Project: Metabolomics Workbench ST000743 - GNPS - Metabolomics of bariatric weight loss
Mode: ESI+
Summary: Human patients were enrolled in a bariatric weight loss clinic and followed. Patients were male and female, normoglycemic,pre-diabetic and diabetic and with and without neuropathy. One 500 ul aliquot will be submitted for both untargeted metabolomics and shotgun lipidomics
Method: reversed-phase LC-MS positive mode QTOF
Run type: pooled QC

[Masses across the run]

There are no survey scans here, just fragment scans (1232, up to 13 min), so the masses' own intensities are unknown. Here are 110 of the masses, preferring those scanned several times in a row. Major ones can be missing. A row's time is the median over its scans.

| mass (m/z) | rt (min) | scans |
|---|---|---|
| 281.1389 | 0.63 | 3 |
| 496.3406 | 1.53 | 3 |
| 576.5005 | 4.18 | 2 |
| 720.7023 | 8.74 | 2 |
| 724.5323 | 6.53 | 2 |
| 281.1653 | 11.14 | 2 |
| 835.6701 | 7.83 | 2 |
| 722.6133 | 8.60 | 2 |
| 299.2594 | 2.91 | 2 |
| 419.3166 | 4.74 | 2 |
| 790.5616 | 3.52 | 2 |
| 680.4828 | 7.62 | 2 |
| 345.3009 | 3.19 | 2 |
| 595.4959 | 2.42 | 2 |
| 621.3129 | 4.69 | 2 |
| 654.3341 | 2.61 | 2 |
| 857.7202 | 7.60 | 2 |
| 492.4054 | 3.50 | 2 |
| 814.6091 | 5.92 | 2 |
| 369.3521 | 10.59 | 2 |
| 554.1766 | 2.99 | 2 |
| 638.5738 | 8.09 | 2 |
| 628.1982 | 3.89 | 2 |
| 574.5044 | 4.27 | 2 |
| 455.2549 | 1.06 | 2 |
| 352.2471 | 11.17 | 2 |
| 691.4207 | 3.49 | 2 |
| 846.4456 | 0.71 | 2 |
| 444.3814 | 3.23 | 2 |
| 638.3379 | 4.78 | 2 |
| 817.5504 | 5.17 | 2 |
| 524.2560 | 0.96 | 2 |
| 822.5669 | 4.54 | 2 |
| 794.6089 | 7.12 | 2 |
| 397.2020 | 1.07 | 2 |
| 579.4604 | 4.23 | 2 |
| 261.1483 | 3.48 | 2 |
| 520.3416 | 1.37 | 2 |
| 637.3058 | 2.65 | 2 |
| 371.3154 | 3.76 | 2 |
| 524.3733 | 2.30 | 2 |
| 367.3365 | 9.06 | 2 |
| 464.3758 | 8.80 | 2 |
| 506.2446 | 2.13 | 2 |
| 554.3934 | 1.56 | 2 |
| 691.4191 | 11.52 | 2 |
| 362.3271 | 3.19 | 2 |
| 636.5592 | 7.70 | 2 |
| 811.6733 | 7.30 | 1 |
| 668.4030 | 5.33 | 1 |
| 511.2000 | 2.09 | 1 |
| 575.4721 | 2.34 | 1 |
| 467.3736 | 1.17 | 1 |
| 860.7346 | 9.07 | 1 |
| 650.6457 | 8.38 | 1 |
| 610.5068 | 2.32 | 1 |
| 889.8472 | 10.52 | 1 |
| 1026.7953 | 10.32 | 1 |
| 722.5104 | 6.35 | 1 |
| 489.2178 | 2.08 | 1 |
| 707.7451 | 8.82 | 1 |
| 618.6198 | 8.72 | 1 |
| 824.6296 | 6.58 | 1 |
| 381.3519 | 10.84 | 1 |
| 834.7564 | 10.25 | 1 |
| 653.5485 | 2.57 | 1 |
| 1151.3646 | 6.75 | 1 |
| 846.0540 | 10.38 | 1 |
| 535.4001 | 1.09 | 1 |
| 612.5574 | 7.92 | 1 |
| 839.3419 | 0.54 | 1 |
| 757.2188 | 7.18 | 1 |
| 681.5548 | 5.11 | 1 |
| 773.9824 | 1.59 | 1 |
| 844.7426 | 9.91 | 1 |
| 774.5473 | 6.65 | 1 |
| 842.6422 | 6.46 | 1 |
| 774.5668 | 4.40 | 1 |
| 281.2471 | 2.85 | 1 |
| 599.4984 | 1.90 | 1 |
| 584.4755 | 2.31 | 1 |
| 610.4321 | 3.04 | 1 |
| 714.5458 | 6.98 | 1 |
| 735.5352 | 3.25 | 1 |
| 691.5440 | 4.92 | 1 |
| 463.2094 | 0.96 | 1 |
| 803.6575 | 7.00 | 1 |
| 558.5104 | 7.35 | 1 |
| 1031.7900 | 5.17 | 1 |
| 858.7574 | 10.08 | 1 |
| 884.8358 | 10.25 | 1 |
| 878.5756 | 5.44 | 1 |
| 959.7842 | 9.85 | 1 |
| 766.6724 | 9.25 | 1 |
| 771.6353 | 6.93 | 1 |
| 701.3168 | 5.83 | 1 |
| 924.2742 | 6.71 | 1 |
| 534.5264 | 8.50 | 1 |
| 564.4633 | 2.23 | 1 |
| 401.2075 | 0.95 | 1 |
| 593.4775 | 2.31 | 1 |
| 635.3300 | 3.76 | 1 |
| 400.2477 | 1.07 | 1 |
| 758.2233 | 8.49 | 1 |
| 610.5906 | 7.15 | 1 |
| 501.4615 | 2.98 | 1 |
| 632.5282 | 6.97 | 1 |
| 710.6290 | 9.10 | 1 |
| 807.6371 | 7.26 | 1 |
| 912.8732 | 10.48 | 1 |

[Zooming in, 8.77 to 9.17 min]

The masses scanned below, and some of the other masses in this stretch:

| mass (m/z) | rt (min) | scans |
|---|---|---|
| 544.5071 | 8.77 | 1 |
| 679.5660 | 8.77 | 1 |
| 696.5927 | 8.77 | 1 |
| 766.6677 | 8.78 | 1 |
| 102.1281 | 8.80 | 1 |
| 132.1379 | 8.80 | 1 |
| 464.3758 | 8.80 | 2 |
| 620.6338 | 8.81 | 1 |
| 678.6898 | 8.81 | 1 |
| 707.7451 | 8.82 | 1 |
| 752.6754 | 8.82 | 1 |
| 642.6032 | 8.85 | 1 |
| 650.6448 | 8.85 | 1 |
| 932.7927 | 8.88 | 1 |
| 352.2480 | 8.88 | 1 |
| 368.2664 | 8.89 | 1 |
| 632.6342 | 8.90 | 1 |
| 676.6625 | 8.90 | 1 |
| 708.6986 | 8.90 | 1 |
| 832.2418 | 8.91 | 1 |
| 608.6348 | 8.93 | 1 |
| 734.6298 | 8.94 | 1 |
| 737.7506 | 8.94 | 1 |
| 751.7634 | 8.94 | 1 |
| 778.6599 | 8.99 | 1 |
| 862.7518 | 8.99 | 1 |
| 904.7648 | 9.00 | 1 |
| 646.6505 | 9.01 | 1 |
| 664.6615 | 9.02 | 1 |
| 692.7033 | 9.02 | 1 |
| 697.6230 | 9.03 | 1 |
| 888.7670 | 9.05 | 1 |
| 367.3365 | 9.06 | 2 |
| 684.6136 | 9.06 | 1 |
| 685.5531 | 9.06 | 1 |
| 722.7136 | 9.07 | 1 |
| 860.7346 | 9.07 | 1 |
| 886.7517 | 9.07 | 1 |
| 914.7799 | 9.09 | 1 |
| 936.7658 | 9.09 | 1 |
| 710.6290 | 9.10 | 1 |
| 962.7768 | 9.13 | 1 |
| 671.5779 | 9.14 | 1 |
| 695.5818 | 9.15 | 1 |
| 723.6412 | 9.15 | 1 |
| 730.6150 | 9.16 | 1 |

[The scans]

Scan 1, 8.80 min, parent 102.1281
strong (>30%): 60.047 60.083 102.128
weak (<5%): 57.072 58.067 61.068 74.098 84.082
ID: Tentative composition C6H16N+.

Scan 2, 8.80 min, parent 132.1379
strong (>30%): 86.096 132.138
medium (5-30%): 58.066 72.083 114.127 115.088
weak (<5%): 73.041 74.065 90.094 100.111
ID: C7H18NO+; most likely C7H17NO as [M+H]+. No structure assigned. Class: Organonitrogen compounds.
Peaks:
58.066 C3H8N+ (loss of C4H10O)
86.096 C5H12N+ (loss of C2H6O)
114.127 C7H16N+ (loss of H2O)
132.138 C7H18NO+ (precursor)

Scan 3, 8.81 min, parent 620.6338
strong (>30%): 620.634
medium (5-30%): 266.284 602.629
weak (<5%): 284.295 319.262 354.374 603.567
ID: The ion is C41H82NO2+.

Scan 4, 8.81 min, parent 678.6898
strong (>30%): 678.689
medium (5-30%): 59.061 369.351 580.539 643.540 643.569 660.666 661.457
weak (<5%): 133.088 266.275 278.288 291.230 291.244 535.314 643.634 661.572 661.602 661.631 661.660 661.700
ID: Reads as inorganic or metal-containing ion.

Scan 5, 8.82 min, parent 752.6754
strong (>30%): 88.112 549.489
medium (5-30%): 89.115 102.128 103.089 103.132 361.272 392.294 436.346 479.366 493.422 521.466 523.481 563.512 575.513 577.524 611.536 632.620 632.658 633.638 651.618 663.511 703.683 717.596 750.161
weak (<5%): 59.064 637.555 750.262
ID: Tentative composition C46H90NO6+. This scan alone may not settle the call.
Peaks:
361.272 C23H37O3+
493.422 C31H57O4+
549.489 C35H65O4+

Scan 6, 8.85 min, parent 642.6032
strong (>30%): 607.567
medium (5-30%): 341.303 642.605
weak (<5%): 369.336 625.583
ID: DG 18:0_18:0, C39H76O5, [M+NH4]+; diacylglycerol by its class-specific fragments.
Peaks:
607.567 C39H75O4+ (loss of H2O + NH3)
642.605 C39H80NO5+ (precursor)

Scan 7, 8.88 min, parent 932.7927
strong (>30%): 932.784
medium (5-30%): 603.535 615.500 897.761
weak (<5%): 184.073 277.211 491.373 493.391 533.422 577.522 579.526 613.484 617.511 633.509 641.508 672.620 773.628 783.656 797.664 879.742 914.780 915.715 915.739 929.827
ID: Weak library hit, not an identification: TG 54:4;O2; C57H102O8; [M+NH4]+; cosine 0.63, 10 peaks.

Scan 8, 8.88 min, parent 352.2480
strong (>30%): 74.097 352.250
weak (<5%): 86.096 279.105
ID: The ion is C20H34NO4+.
Peaks:
74.097 C4H12N+
352.250 C20H34NO4+ (precursor)

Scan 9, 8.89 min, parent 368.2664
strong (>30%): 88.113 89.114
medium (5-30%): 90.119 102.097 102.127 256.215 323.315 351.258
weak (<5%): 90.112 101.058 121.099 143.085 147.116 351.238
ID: Small ions: 102.127 C6H16N+, 88.113 C5H14N+.

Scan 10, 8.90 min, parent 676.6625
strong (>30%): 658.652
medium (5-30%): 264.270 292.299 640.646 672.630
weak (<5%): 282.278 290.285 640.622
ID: Tentatively the lipid Cer 44:2;O2 (C44H85NO3, [M+H]+).
Peaks:
264.270 C18H34N+
292.299 C20H38N+
658.652 C44H84NO2+ (loss of H2O)

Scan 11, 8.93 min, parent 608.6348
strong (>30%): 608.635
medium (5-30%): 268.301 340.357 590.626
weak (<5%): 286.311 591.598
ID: C40H82NO2+; most likely C40H81NO2 as [M+H]+. No structure assigned. Class: Fatty Acyls.
Peaks:
268.301 C18H38N+
286.311 C18H40NO+
340.357 C22H46NO+
590.626 C40H80NO+ (loss of H2O)
608.635 C40H82NO2+ (precursor)

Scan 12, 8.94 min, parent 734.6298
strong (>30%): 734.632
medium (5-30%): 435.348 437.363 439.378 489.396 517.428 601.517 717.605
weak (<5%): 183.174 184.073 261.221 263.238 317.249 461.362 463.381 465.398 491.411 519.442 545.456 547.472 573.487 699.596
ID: [M+NH4]+ of TG 42:3, C45H80O6 (rule-based lipid annotation). Only the total of carbons and double bonds is known.
Peaks:
261.221 C18H29O+
435.348 C27H47O4+
437.363 C27H49O4+
439.378 C27H51O4+
461.362 C29H49O4+
463.381 C29H51O4+
489.396 C31H53O4+
491.411 C31H55O4+
517.428 C33H57O4+
519.442 C33H59O4+
545.456 C35H61O4+ (loss of C10H23NO2)
547.472 C35H63O4+ (loss of C10H21NO2)
573.487 C37H65O4+ (loss of C8H19NO2)
601.517 C39H69O4+ (loss of C6H15NO2)
699.596 C45H79O5+ (loss of H2O + NH3)
717.605 C45H81O6+ (loss of NH3)
734.632 C45H84NO6+ (precursor)

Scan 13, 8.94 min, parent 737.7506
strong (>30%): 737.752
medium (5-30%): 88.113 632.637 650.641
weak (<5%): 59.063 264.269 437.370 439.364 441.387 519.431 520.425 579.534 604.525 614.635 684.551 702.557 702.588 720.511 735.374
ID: Small ions: 88.113 C5H14N+. Candidate ion formulas, none certain: C47H97N2O3+, score 0.18.

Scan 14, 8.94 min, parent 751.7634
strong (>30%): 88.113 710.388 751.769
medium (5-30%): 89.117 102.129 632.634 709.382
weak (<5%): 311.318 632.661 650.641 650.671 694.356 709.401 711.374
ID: Small ions: 102.129 C6H16N+, 88.113 C5H14N+.

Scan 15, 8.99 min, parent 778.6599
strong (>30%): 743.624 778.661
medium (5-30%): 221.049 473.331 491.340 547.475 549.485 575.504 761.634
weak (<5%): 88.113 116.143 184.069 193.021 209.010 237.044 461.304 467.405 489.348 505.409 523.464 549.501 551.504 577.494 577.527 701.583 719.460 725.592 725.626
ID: Losses from the precursor: NH3 to 761.634, H2O + NH3 to 743.624.

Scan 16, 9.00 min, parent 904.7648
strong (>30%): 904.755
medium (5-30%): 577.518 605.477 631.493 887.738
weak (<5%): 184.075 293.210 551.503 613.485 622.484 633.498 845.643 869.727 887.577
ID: [M+NH4]+ of C55H98O8. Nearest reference: TG 52:4;O2; the fit is partial. Only the total of carbons and double bonds is known.
Peaks:
184.075 C12H10NO+
293.210 C18H29O3+
577.518 C37H69O4+
605.477 C37H65O6+
631.493 C39H67O6+
904.755 C55H102NO8+ (precursor)

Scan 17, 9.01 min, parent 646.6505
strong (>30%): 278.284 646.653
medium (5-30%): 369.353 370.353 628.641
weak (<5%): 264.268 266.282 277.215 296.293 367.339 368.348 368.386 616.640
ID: C43H84NO2+; most likely C43H85NO3 as [M+H-H2O]+. No structure assigned.
Peaks:
264.268 C18H34N+
278.284 C19H36N+
296.293 C19H38NO+
616.640 C42H82NO+ (loss of CH2O)
628.641 C43H82NO+ (loss of H2O)
646.653 C43H84NO2+ (precursor)

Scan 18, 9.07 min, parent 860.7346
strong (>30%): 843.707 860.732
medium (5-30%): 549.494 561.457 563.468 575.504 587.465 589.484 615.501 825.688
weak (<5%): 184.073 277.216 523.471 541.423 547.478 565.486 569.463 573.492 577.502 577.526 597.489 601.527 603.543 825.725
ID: The ion is C53H98NO7+.
Peaks:
277.216 C18H29O2+
523.471 C33H63O4+
563.468 C35H63O5+
565.486 C35H65O5+
575.504 C37H67O4+
587.465 C37H63O5+
589.484 C37H65O5+
615.501 C39H67O5+
843.707 C53H95O7+ (loss of NH3)
860.732 C53H98NO7+ (precursor)

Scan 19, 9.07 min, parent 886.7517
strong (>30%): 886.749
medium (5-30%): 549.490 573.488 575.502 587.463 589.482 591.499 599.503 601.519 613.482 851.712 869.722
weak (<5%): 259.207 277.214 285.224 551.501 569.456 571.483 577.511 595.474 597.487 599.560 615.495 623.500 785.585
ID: The ion is C55H100NO7+.
Peaks:
551.501 C35H67O4+
569.456 C37H61O4+
573.488 C37H65O4+
575.502 C37H67O4+
589.482 C37H65O5+
591.499 C37H67O5+
599.503 C39H67O4+
601.519 C39H69O4+
613.482 C39H65O5+
615.495 C39H67O5+
851.712 C55H95O6+ (loss of H2O + NH3)
869.722 C55H97O7+ (loss of NH3)
886.749 C55H100NO7+ (precursor)

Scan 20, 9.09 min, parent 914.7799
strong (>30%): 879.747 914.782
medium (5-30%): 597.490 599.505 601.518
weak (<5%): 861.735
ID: Tentative composition C57H104NO7+.
Peaks:
597.490 C39H65O4+
599.505 C39H67O4+
601.518 C39H69O4+
879.747 C57H99O6+ (loss of H2O + NH3)
914.782 C57H104NO7+ (precursor)

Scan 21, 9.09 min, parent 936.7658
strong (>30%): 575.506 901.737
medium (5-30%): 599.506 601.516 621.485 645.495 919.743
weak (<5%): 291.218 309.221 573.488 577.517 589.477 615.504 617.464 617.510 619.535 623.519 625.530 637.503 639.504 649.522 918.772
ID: The ion is C57H103NNaO7+. This ion alone may not settle the call.

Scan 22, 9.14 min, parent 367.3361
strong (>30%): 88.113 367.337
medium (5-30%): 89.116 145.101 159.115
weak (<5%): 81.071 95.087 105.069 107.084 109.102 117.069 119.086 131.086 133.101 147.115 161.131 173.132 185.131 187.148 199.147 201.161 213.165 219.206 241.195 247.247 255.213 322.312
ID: Small ions: 145.101 C11H13+, 133.101 C10H13+, 131.086 C10H11+, 88.113 C5H14N+, 81.071 C6H9+.

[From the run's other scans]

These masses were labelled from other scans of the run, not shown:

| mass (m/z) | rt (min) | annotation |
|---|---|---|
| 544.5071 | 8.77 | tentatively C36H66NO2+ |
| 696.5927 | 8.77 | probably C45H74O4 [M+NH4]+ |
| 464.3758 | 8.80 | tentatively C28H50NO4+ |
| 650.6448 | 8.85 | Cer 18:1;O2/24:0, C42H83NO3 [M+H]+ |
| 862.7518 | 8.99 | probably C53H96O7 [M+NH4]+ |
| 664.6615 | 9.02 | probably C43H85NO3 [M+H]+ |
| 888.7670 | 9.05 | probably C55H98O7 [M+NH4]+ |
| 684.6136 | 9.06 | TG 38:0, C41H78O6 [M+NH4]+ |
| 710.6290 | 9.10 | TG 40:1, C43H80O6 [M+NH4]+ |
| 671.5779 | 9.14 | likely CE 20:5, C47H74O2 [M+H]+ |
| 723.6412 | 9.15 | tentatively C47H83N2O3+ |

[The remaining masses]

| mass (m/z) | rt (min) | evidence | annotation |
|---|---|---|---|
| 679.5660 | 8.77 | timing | probably [M+H]+ of the molecule that gives 696.5927 (C45H74O4) |
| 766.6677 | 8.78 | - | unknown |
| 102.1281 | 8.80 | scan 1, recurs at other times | tentatively C6H16N+ (perhaps background, or a peak's tail) |
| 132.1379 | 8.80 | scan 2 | probably C7H17NO [M+H]+ |
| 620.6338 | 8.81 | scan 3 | probably C41H82NO2+ |
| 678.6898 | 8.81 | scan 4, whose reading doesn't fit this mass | unknown |
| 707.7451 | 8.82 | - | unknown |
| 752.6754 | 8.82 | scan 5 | tentatively C46H90NO6+ |
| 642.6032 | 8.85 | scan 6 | DG 18:0_18:0, C39H76O5 [M+NH4]+ |
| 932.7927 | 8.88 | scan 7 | unknown |
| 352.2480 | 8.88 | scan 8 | C20H34NO4+ |
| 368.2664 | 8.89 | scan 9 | unknown |
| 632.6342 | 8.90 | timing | probably [M+H-H2O]+ of the molecule that gives 650.6448 (Cer 18:1;O2/24:0) |
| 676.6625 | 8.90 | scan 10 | tentatively Cer 44:2;O2, C44H85NO3 [M+H]+ |
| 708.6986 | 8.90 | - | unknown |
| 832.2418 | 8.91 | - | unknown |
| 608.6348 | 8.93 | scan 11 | probably C40H81NO2 [M+H]+ |
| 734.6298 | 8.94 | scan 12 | TG 42:3, C45H80O6 [M+NH4]+ |
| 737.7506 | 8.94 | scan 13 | unknown |
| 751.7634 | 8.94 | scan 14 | unknown |
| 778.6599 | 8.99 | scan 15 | unknown |
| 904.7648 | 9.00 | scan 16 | tentatively TG 52:4;O2 or an isomer, C55H98O8 [M+NH4]+ |
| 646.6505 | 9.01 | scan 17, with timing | probably [M+H-H2O]+ of the molecule that gives 664.6615 (C43H85NO3) |
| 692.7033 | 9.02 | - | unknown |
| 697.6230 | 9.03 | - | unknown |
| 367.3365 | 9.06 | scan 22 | unknown |
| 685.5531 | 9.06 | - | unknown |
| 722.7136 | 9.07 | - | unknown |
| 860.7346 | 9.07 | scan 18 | C53H98NO7+ |
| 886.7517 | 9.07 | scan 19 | C55H100NO7+ |
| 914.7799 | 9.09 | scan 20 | tentatively C57H104NO7+ |
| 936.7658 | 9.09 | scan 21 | probably C57H103NNaO7+ |
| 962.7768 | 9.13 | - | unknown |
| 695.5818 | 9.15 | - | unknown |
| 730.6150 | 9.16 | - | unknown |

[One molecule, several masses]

- At 8.77 min, 2 masses probably come from one molecule, C45H74O4: 696.5927 [M+NH4]+ and 679.5660 [M+H]+.
- At 8.85 min, 2 masses probably come from one molecule, Cer 18:1;O2/24:0 (C42H83NO3): 650.6448 [M+H]+ and 632.6342 [M+H-H2O]+.
- At 9.02 min, 2 masses probably come from one molecule, C43H85NO3: 664.6615 [M+H]+ and 646.6505 [M+H-H2O]+.